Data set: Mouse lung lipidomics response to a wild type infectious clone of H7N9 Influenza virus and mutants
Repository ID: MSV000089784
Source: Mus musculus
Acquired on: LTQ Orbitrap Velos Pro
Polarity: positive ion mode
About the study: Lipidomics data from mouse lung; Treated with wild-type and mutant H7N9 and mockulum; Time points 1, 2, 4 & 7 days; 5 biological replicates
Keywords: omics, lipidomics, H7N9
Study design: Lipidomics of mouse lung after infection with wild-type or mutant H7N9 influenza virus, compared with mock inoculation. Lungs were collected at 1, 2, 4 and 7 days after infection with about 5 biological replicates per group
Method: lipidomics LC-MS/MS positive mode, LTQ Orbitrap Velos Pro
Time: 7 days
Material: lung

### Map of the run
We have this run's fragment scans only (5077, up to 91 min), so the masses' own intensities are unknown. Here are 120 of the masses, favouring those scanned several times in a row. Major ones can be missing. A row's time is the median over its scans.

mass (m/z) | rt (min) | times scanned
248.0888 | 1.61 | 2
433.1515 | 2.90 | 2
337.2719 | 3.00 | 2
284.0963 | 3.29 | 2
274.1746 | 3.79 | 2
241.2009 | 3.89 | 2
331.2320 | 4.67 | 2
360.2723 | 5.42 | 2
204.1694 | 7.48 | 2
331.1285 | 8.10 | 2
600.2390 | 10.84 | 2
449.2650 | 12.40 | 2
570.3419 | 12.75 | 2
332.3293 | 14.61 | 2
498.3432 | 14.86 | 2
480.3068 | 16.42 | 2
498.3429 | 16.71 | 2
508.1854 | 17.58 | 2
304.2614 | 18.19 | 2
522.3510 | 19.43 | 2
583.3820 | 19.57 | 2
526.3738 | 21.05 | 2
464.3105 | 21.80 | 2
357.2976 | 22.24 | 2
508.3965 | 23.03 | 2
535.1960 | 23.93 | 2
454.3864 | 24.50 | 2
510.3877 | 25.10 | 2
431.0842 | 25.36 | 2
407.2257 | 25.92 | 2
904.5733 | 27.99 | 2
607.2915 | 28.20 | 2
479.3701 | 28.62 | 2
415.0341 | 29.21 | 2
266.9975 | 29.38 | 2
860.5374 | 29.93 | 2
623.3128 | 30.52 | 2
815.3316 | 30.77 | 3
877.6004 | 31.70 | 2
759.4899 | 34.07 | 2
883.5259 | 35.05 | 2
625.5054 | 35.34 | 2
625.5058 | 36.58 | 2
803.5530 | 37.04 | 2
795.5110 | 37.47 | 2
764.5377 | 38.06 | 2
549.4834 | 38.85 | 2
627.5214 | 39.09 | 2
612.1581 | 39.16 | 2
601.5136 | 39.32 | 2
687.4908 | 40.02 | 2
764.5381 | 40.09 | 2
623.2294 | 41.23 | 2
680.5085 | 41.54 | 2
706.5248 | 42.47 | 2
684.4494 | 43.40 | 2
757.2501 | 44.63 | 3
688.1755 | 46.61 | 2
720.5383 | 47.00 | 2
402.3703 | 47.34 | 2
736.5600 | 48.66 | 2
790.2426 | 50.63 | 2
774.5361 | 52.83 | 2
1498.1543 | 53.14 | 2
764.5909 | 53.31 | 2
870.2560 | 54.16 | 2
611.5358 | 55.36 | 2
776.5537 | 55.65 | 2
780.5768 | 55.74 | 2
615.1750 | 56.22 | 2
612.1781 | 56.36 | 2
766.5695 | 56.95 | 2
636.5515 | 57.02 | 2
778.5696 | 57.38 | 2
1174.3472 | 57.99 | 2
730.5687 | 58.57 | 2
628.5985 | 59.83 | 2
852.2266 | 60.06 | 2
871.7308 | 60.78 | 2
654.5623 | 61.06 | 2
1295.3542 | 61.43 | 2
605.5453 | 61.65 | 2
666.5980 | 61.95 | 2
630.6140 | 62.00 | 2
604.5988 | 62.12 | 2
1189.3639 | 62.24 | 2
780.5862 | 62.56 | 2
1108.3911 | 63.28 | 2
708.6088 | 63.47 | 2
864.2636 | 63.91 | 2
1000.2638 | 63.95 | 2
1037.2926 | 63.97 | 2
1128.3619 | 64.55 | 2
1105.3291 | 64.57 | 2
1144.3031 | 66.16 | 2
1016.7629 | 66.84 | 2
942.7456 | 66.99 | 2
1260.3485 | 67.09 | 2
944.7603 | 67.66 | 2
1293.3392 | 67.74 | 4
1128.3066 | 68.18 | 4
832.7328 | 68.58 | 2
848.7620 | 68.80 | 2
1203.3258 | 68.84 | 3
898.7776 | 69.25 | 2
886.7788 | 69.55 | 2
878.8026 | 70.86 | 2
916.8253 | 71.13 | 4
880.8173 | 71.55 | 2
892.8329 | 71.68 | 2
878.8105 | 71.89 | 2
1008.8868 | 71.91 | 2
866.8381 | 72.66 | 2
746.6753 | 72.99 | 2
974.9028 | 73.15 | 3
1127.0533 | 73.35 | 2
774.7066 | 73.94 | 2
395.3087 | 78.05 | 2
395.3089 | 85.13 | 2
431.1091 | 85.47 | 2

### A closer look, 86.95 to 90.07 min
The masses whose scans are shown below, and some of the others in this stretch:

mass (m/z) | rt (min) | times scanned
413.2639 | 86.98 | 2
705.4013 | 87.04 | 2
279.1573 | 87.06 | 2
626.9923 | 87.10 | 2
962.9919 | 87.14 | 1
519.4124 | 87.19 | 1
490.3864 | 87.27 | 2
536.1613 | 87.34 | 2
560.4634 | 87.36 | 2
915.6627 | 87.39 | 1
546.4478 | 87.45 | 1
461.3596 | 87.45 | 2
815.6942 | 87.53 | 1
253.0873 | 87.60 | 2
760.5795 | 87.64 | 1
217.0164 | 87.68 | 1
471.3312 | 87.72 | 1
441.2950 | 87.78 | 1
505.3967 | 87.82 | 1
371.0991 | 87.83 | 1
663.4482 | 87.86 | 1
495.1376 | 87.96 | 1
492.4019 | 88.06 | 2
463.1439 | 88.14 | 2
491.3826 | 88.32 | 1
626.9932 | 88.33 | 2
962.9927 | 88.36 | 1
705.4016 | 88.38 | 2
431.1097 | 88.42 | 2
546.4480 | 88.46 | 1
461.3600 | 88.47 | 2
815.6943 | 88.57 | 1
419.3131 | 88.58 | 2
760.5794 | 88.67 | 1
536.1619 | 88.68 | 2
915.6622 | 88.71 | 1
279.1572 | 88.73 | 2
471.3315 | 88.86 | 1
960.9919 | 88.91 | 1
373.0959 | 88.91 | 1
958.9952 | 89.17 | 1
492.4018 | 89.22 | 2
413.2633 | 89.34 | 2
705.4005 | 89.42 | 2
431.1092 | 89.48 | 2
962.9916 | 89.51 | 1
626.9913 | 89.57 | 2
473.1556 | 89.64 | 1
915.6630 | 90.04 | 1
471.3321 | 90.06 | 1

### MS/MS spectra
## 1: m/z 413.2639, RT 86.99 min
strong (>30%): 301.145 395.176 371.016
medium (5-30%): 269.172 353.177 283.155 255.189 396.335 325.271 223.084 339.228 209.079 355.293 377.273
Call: Best ion formula, uncertain: C24H38NaO4+.

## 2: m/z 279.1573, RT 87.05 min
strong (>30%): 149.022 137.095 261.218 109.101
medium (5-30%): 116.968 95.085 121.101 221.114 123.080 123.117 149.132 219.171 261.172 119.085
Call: Composition C16H23O4+; not identified further.
Peak formulas, by exact mass: 95.085 C7H11+; 109.101 C8H13+; 119.085 C9H11+; 121.101 C9H13+; 123.080 C8H11O+; 123.117 C9H15+; 137.095 C9H13O+; 149.022 C8H5O3+; 149.132 C11H17+

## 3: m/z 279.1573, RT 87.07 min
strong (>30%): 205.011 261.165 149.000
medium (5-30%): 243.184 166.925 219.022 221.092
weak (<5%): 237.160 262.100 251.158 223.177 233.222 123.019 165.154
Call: Composition C16H23O4+; not identified further. A better scan would help confirm this. Some main peaks are unassigned, so the spectrum may be mixed.

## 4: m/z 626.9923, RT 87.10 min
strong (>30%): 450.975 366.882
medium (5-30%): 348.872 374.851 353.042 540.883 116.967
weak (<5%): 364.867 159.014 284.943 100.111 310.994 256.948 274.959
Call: Likely inorganic or metal-containing ion.

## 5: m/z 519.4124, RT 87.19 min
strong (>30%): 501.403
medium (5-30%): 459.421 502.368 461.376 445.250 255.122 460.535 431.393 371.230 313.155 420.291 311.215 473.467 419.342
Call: Best ion formula, uncertain: C31H55N2O4+.
Peak formulas, by exact mass: 501.403 C31H53N2O3+

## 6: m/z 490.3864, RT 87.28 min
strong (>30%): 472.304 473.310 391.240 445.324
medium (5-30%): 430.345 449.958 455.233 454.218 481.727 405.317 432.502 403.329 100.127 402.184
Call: Best ion formula, uncertain: C30H52NO4+. Some main peaks are unassigned, so the spectrum may be mixed.

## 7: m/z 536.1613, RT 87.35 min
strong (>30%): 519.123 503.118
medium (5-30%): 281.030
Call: Likely siloxane background ion. A better scan would help confirm this.

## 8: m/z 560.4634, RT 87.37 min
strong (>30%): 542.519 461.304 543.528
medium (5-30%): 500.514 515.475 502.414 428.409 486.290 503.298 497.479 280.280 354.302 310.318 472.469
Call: Best ion formula, uncertain: C35H62NO4+. A better scan would help confirm this. Some main peaks are unassigned, so the spectrum may be mixed.

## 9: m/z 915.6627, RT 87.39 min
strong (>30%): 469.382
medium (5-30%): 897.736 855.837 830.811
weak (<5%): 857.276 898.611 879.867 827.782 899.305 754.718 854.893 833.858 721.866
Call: Best ion formula, uncertain: C56H92NaO8+.

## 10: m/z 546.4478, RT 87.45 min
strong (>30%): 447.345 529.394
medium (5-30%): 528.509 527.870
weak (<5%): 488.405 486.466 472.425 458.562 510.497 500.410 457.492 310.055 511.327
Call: Best ion formula, uncertain: C34H60NO4+. A better scan would help confirm this.
Peak formulas, by exact mass: 447.345 C28H47O4+

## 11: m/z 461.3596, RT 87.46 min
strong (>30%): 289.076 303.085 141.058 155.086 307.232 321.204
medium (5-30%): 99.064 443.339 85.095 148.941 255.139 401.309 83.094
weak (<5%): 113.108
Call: Composition C29H49O4+; not identified further. A better scan would help confirm this. Some main peaks are unassigned, so the spectrum may be mixed.

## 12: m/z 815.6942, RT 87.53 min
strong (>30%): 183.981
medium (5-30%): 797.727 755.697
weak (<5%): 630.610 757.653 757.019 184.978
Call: Best ion formula, uncertain: C47H96N2O6P+.

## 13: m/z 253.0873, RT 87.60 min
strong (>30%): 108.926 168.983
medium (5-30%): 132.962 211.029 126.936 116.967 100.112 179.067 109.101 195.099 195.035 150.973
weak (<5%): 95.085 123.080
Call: Low-mass fragments fit 109.101 C8H13+.

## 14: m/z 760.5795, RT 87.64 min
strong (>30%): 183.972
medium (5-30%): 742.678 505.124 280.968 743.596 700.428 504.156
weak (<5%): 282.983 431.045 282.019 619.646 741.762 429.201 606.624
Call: Best ion formula, uncertain: C42H83NO8P+. A better scan would help confirm this. Some main peaks are unassigned, so the spectrum may be mixed.

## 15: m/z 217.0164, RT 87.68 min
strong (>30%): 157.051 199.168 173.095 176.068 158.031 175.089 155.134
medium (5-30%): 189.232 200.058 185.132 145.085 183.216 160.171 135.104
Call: Unassigned.

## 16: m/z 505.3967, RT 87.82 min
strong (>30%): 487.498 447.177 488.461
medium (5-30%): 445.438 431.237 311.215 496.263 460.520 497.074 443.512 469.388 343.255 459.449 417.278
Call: Best ion formula, uncertain: C30H53N2O4+. A better scan would help confirm this. Some main peaks are unassigned, so the spectrum may be mixed.

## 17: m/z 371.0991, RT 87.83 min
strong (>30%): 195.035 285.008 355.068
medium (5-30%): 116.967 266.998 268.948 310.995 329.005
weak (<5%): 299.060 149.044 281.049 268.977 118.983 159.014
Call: Likely siloxane background ion.

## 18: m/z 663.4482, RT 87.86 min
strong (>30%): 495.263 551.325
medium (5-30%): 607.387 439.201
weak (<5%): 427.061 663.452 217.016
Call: Tris(2,4-di-tert-butylphenyl)phosphate, C42H63O4P, [M+H]+, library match (level 2). SMILES CC(C)(C)c1ccc(OP(=O)(Oc2ccc(C(C)(C)C)cc2C(C)(C)C)Oc2ccc(C(C)(C)C)cc2C(C)(C)C)c(C(C)(C)C)c1. Class: Organic phosphoric acids and derivatives.
Peak formulas, by exact mass: 439.201 C26H32O4P+; 495.263 C30H40O4P+; 551.325 C34H48O4P+; 607.387 C38H56O4P+; 663.452 C42H64O4P+ precursor

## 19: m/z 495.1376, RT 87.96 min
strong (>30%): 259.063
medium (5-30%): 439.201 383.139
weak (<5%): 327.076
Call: Ranked ion formulas (unconfirmed): C20H28N2NaO9S+, score 0.32.

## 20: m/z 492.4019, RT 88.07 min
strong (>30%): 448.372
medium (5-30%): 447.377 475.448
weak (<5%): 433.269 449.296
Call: Best ion formula, uncertain: C30H54NO4+. A better scan would help confirm this. Some main peaks are unassigned, so the spectrum may be mixed.

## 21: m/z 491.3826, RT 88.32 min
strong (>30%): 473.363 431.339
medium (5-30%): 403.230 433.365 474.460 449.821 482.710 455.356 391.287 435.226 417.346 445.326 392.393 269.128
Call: Best ion formula, uncertain: C29H51N2O4+. A better scan would help confirm this.

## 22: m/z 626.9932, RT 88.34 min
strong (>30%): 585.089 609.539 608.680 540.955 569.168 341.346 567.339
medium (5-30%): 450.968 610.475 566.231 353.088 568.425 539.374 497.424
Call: Likely inorganic or metal-containing ion. A better scan would help confirm this.

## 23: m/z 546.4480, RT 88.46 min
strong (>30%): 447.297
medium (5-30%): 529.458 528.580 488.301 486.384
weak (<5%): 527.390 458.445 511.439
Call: Best ion formula, uncertain: C34H60NO4+. A better scan would help confirm this. Some main peaks are unassigned, so the spectrum may be mixed.

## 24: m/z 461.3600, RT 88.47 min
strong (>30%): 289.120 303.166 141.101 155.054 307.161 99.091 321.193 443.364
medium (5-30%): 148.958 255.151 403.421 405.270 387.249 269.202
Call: Best ion formula, uncertain: C29H49O4+. A better scan would help confirm this. Some main peaks are unassigned, so the spectrum may be mixed.

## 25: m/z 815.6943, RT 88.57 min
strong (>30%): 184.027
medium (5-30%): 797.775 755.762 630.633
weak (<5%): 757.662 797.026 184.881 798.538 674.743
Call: Tentatively the lipid SM 42:1;O2 (C47H96N2O6P, [M]+). A better scan would help confirm this.
Peak formulas, by exact mass: 184.027 C8H9O3P+•

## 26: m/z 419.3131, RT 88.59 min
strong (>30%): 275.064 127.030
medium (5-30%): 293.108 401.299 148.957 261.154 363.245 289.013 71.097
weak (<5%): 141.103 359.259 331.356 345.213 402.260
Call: Best ion formula, uncertain: C26H43O4+. A better scan would help confirm this. Some main peaks are unassigned, so the spectrum may be mixed.

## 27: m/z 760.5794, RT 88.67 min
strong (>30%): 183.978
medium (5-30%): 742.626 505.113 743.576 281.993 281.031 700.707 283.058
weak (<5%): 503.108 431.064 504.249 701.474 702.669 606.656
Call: Tentatively the lipid PC 34:1 (C42H82NO8P, [M+H]+).

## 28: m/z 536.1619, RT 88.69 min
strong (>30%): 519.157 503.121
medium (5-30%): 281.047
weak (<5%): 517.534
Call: Likely siloxane background ion. A better scan would help confirm this.

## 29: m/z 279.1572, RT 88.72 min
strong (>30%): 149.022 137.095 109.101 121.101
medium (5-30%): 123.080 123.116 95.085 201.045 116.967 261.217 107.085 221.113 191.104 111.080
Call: Composition C16H23O4+; not identified further.
Peak formulas, by exact mass: 95.085 C7H11+; 107.085 C8H11+; 109.101 C8H13+; 111.080 C7H11O+; 121.101 C9H13+; 123.080 C8H11O+; 123.116 C9H15+; 137.095 C9H13O+; 149.022 C8H5O3+

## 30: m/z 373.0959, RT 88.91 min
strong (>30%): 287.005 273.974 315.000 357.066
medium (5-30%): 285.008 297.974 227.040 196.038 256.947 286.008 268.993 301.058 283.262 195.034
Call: Neutral losses: C6H10O4 to 227.040.

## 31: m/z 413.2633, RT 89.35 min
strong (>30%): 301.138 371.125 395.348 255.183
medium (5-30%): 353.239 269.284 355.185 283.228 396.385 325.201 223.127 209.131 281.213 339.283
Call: Best ion formula, uncertain: C24H38NaO4+.

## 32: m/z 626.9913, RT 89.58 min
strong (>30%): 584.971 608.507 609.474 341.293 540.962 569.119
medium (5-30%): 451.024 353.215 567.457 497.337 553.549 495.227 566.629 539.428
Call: Likely inorganic or metal-containing ion. A better scan would help confirm this.

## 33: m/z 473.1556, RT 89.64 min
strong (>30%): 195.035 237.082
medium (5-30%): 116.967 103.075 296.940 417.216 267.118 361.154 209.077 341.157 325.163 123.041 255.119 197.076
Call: Low-mass fragments fit 103.075 C5H11O2+.

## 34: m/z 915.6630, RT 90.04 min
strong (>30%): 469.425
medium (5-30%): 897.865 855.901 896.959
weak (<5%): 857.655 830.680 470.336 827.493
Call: Best ion formula, uncertain: C56H92NaO8+.
Peak formulas, by exact mass: 469.425 C29H57O4+

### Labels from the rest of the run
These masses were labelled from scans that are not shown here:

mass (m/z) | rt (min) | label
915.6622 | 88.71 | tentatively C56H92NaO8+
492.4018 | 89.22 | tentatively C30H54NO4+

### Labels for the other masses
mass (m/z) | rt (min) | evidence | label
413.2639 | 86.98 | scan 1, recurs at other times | tentatively C24H38NaO4+ (perhaps background, or a peak's tail)
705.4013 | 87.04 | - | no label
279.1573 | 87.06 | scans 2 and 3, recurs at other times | C16H23O4+ (perhaps background, or a peak's tail)
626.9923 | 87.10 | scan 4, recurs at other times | probably an inorganic or metal-containing ion (perhaps background, or a peak's tail)
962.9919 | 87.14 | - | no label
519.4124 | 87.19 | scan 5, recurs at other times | tentatively C31H55N2O4+ (perhaps background, or a peak's tail)
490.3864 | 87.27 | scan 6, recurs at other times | tentatively C30H52NO4+ (the spectrum may be mixed) (perhaps background, or a peak's tail)
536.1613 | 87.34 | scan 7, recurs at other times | probably a siloxane background ion (perhaps background, or a peak's tail)
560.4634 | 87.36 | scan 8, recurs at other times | tentatively C35H62NO4+ (the spectrum may be mixed) (perhaps background, or a peak's tail)
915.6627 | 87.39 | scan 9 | tentatively C56H92NaO8+
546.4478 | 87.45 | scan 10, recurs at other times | tentatively C34H60NO4+ (perhaps background, or a peak's tail)
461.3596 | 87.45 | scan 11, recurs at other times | probably C29H49O4+ (the spectrum may be mixed) (perhaps background, or a peak's tail)
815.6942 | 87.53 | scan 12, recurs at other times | tentatively C47H96N2O6P+ (perhaps background, or a peak's tail)
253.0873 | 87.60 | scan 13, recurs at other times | no label (perhaps background, or a peak's tail)
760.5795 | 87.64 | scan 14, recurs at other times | tentatively C42H83NO8P+ (the spectrum may be mixed) (perhaps background, or a peak's tail)
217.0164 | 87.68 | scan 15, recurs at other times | no label (perhaps background, or a peak's tail)
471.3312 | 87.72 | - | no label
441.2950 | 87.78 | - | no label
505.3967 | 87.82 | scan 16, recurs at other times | tentatively C30H53N2O4+ (the spectrum may be mixed) (perhaps background, or a peak's tail)
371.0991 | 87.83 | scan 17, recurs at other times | probably a siloxane background ion (perhaps background, or a peak's tail)
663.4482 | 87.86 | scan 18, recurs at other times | putatively Tris(2,4-di-tert-butylphenyl)phosphate, C42H63O4P [M+H]+, usually a lab contaminant (perhaps background, or a peak's tail)
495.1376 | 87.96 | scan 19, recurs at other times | no label (perhaps background, or a peak's tail)
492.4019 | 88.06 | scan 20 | tentatively C30H54NO4+ (the spectrum may be mixed)
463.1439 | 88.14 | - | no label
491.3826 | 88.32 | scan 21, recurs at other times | tentatively C29H51N2O4+ (perhaps background, or a peak's tail)
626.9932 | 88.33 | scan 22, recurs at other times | probably an inorganic or metal-containing ion (perhaps background, or a peak's tail)
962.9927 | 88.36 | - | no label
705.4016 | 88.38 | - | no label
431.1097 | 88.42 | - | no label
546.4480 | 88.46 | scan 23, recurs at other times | tentatively C34H60NO4+ (the spectrum may be mixed) (perhaps background, or a peak's tail)
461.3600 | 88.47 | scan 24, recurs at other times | tentatively C29H49O4+ (the spectrum may be mixed) (perhaps background, or a peak's tail)
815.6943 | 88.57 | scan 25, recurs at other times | tentatively SM 42:1;O2, C47H96N2O6P [M]+ (perhaps background, or a peak's tail)
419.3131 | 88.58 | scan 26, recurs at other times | tentatively C26H43O4+ (the spectrum may be mixed) (perhaps background, or a peak's tail)
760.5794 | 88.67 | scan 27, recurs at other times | tentatively PC 34:1, C42H82NO8P [M+H]+ (perhaps background, or a peak's tail)
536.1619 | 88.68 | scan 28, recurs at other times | probably a siloxane background ion (perhaps background, or a peak's tail)
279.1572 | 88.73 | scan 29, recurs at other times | C16H23O4+ (perhaps background, or a peak's tail)
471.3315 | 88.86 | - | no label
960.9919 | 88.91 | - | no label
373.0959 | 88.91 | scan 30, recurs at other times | no label (perhaps background, or a peak's tail)
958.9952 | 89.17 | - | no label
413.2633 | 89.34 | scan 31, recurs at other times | tentatively C24H38NaO4+ (perhaps background, or a peak's tail)
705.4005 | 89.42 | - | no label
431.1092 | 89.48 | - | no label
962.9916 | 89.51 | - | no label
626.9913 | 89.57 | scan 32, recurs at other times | probably an inorganic or metal-containing ion (perhaps background, or a peak's tail)
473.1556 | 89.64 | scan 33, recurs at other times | no label (perhaps background, or a peak's tail)
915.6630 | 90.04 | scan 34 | tentatively C56H92NaO8+
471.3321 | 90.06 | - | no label